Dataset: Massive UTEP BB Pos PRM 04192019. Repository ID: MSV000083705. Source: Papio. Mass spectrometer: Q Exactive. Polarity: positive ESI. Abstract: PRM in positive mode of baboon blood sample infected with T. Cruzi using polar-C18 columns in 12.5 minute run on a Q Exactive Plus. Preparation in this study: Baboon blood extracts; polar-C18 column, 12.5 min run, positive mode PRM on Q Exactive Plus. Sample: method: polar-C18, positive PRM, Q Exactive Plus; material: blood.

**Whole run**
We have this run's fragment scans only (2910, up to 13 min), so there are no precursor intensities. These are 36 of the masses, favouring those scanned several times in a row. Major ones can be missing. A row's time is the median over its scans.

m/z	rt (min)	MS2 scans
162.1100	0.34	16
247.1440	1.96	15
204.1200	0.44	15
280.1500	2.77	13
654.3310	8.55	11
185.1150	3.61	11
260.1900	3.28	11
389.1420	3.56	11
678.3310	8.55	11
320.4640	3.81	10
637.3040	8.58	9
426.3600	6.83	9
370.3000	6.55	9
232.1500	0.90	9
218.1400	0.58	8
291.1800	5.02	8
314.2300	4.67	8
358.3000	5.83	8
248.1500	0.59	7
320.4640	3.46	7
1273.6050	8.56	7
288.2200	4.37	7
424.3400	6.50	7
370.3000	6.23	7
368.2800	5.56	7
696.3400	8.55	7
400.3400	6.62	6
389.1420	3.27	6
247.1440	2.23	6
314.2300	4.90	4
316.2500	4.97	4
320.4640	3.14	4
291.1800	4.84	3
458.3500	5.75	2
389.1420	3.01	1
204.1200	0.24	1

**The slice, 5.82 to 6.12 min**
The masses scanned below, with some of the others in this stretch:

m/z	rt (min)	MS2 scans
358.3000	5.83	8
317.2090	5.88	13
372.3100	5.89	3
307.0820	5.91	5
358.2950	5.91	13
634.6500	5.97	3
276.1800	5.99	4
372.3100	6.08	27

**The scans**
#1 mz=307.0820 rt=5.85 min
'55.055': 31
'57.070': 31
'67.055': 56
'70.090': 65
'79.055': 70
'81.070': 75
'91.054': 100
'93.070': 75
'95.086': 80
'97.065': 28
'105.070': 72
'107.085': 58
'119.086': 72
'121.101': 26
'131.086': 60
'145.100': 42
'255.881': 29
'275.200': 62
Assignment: Formula candidates: C15H15O7+ 0.42. Low-mass fragments fit 105.070 C8H9+, 95.086 C7H11+, 93.070 C7H9+, 91.054 C7H7+, 81.070 C6H9+, 79.055 C6H7+, 67.055 C5H7+, 57.070 C4H9+, 55.055 C4H7+.

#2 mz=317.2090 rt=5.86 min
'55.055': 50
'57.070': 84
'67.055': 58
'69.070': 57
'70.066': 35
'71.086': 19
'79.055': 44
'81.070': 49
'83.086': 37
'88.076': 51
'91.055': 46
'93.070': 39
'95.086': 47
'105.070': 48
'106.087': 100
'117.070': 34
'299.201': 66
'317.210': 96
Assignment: Neutral losses: H2O to 299.201. Low-mass fragments fit 106.087 C4H12NO2+, 105.070 C8H9+, 95.086 C7H11+, 93.070 C7H9+, 91.055 C7H7+, 88.076 C4H10NO+, 83.086 C6H11+, 81.070 C6H9+, 79.055 C6H7+, 71.086 C5H11+, 70.066 C4H8N+, 69.070 C5H9+, 67.055 C5H7+, 57.070 C4H9+, 55.055 C4H7+.

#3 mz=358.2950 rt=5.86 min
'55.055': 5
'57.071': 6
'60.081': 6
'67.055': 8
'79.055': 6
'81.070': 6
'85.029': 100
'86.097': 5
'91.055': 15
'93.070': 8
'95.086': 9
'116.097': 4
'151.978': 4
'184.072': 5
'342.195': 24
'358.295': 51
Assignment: Best ion formula, uncertain: C20H40NO4+. Estimated probability 0.75.
Assigned peaks:
  358.295: precursor
  95.086: C7H11+
  93.070: C7H9+
  91.055: C7H7+
  86.097: C5H12N+
  85.029: C4H5O2+
  81.070: C6H9+
  79.055: C6H7+
  67.055: C5H7+
  60.081: C3H10N+
  57.071: C4H9+
  55.055: C4H7+

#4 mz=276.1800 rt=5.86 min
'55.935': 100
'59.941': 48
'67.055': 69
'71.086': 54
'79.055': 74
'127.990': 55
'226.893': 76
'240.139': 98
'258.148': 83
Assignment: Best ion formula, uncertain: C13H26NO5+. This scan alone may not settle the call.

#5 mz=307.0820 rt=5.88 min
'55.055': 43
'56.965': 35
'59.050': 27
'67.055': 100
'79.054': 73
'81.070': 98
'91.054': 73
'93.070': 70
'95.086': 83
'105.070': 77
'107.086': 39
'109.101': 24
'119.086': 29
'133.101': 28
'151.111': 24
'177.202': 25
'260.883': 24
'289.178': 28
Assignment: Best ion formula, uncertain: C15H15O7+. The call may need more than this one scan. Estimated probability 0.65.
Assigned peaks:
  119.086: C9H11+
  107.086: C8H11+
  105.070: C8H9+
  95.086: C7H11+
  93.070: C7H9+
  91.054: C7H7+
  81.070: C6H9+
  79.054: C6H7+
  67.055: C5H7+
  59.050: C3H7O+
  55.055: C4H7+

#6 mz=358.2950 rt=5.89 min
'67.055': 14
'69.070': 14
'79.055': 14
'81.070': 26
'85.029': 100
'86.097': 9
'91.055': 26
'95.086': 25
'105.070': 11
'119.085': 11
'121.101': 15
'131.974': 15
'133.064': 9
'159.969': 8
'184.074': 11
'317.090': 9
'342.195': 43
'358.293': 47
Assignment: Composition C20H40NO4+; not identified further. Estimated probability 0.93. Likely class: Fatty Acyls. This scan alone may not settle the call.
Assigned peaks:
  358.293: precursor
  133.064: C9H9O+
  121.101: C9H13+
  119.085: C9H11+
  105.070: C8H9+
  95.086: C7H11+
  91.055: C7H7+
  86.097: C5H12N+
  85.029: C4H5O2+
  81.070: C6H9+
  79.055: C6H7+
  69.070: C5H9+
  67.055: C5H7+

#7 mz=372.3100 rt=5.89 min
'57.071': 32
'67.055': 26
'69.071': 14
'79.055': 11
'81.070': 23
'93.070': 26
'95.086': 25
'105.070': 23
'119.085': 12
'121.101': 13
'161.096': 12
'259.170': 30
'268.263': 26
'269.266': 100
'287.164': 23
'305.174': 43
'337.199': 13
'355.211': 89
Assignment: Best ion formula, uncertain: C21H42NO4+. This scan alone may not settle the call.

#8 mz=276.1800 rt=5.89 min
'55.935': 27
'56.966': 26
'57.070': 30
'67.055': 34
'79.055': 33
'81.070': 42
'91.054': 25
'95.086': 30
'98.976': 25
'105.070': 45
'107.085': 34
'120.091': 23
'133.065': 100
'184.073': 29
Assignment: Best ion formula, uncertain: C13H26NO5+. This scan alone may not settle the call. Estimated probability 0.80.
Assigned peaks:
  133.065: C9H9O+
  107.085: C8H11+
  105.070: C8H9+
  95.086: C7H11+
  91.054: C7H7+
  81.070: C6H9+
  79.055: C6H7+
  67.055: C5H7+
  57.070: C4H9+

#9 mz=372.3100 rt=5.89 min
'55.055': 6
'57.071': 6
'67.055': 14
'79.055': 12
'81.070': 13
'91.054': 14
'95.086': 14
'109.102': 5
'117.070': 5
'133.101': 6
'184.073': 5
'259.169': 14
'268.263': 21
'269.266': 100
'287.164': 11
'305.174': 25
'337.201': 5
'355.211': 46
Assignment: Best ion formula, uncertain: C21H42NO4+. This scan alone may not settle the call.

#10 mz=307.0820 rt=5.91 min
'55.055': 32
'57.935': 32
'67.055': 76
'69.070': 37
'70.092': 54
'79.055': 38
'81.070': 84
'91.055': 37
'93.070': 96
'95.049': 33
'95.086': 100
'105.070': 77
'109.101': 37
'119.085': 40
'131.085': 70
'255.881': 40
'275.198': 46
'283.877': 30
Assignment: Best ion formula, uncertain: C15H15O7+. The call may need more than this one scan. Estimated probability 0.64.
Assigned peaks:
  131.085: C10H11+
  119.085: C9H11+
  105.070: C8H9+
  95.086: C7H11+
  95.049: C6H7O+
  93.070: C7H9+
  91.055: C7H7+
  81.070: C6H9+
  79.055: C6H7+
  69.070: C5H9+
  67.055: C5H7+
  55.055: C4H7+

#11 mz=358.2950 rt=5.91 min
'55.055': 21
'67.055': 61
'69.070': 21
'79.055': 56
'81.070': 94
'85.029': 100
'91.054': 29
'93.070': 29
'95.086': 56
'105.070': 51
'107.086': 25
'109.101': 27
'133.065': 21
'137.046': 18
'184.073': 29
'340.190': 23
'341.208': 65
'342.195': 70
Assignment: Best ion formula, uncertain: C20H40NO4+. Estimated probability 0.82.
Assigned peaks:
  133.065: C9H9O+
  109.101: C8H13+
  107.086: C8H11+
  105.070: C8H9+
  95.086: C7H11+
  93.070: C7H9+
  91.054: C7H7+
  85.029: C4H5O2+
  81.070: C6H9+
  79.055: C6H7+
  69.070: C5H9+
  67.055: C5H7+
  55.055: C4H7+
Candidates for C20H36O4 [M+NH4]+, with the chance of each:
  0.14 [(2S,4S)-2,4-dihydroxyoctadec-17-ynyl] acetate, C#CCCCCCCCCCCCCC(O)CC(O)COC(C)=O
  0.86 something else

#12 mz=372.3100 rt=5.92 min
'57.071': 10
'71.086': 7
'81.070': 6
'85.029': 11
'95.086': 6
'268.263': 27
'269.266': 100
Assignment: Best ion formula, uncertain: C21H42NO4+. This scan alone may not settle the call.

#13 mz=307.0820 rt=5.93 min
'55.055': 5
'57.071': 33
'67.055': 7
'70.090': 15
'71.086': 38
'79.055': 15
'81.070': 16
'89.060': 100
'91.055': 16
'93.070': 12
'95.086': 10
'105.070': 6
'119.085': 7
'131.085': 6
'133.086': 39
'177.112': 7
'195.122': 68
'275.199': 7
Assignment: Best ion formula, uncertain: C15H15O7+. The call may need more than this one scan. Estimated probability 0.58.
Assigned peaks:
  131.085: C10H11+
  119.085: C9H11+
  105.070: C8H9+
  95.086: C7H11+
  93.070: C7H9+
  91.055: C7H7+
  89.060: C4H9O2+
  81.070: C6H9+
  79.055: C6H7+
  67.055: C5H7+
  57.071: C4H9+
  55.055: C4H7+

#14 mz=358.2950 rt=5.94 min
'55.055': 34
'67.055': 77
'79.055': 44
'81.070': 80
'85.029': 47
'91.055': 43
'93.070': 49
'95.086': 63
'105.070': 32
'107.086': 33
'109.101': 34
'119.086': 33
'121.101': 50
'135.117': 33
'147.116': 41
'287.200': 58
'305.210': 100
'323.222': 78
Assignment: Composition C20H40NO4+; not identified further. Estimated probability 0.93. Likely class: Fatty Acyls. This scan alone may not settle the call.
Assigned peaks:
  147.116: C11H15+
  135.117: C10H15+
  121.101: C9H13+
  119.086: C9H11+
  109.101: C8H13+
  107.086: C8H11+
  105.070: C8H9+
  95.086: C7H11+
  93.070: C7H9+
  91.055: C7H7+
  85.029: C4H5O2+
  81.070: C6H9+
  79.055: C6H7+
  67.055: C5H7+
  55.055: C4H7+

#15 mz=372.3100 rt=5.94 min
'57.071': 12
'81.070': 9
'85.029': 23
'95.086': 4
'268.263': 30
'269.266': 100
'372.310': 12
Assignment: Composition C21H42NO4+; not identified further. This scan alone may not settle the call.

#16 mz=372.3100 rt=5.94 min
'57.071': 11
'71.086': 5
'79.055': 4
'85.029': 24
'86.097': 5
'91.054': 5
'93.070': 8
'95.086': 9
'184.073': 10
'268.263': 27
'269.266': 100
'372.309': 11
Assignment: Composition C21H42NO4+; not identified further. This scan alone may not settle the call.

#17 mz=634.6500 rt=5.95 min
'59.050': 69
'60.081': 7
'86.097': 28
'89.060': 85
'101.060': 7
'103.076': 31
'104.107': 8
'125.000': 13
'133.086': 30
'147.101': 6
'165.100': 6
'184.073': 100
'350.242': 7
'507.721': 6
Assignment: Low-mass fragments fit 104.107 C5H14NO+, 89.060 C4H9O2+, 86.097 C5H12N+, 60.081 C3H10N+, 59.050 C3H7O+.

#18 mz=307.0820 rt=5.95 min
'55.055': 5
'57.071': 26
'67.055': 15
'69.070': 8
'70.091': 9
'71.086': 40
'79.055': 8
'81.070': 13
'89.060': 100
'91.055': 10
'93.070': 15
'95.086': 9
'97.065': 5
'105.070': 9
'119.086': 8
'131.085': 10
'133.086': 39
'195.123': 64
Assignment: Low-mass fragments fit 119.086 C9H11+, 105.070 C8H9+, 95.086 C7H11+, 93.070 C7H9+, 91.055 C7H7+, 89.060 C4H9O2+, 81.070 C6H9+, 79.055 C6H7+, 71.086 C5H11+, 69.070 C5H9+, 67.055 C5H7+, 57.071 C4H9+.

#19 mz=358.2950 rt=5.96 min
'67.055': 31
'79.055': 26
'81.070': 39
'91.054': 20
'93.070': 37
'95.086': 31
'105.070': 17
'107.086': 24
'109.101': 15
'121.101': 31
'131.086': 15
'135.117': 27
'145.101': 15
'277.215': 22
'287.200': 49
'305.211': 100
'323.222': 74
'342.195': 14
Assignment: Composition C20H40NO4+; not identified further. Estimated probability 0.92. Likely class: Fatty Acyls. This scan alone may not settle the call.
Assigned peaks:
  277.215: C18H29O2+
  145.101: C11H13+
  135.117: C10H15+
  131.086: C10H11+
  121.101: C9H13+
  109.101: C8H13+
  107.086: C8H11+
  105.070: C8H9+
  95.086: C7H11+
  93.070: C7H9+
  91.054: C7H7+
  81.070: C6H9+
  79.055: C6H7+
  67.055: C5H7+

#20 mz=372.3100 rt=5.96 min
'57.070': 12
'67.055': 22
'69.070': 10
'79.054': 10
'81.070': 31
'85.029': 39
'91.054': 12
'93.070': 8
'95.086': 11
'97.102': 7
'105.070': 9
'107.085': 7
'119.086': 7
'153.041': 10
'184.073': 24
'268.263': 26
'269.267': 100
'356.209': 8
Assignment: Composition C21H42NO4+; not identified further. Estimated probability 0.91. Likely class: Fatty Acyls. This scan alone may not settle the call.
Assigned peaks:
  268.263: C17H34NO+
  119.086: C9H11+
  107.085: C8H11+
  105.070: C8H9+
  97.102: C7H13+
  95.086: C7H11+
  93.070: C7H9+
  91.054: C7H7+
  85.029: C4H5O2+
  81.070: C6H9+
  79.054: C6H7+
  69.070: C5H9+
  67.055: C5H7+
  57.070: C4H9+

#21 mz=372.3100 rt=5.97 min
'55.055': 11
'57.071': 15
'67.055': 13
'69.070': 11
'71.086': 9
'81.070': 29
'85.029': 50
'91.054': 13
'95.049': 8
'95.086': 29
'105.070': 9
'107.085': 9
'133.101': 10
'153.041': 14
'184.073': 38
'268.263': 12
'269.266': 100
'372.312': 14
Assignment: Low-mass fragments fit 133.101 C10H13+, 95.086 C7H11+, 91.054 C7H7+, 85.029 C4H5O2+, 81.070 C6H9+, 71.086 C5H11+, 69.070 C5H9+, 67.055 C5H7+, 57.071 C4H9+, 55.055 C4H7+.

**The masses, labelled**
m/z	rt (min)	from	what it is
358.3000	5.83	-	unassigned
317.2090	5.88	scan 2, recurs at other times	unassigned (perhaps background, or a peak's tail)
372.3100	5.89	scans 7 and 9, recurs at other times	tentatively C21H42NO4+ (perhaps background, or a peak's tail)
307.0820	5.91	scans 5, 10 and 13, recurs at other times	tentatively C15H15O7+ (perhaps background, or a peak's tail)
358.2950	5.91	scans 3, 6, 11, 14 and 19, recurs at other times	tentatively C20H40NO4+ (perhaps background, or a peak's tail)
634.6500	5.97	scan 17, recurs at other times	unassigned (perhaps background, or a peak's tail)
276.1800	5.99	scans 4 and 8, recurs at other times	tentatively C13H26NO5+ (perhaps background, or a peak's tail)
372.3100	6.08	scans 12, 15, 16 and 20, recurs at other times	tentatively C21H42NO4+ (perhaps background, or a peak's tail)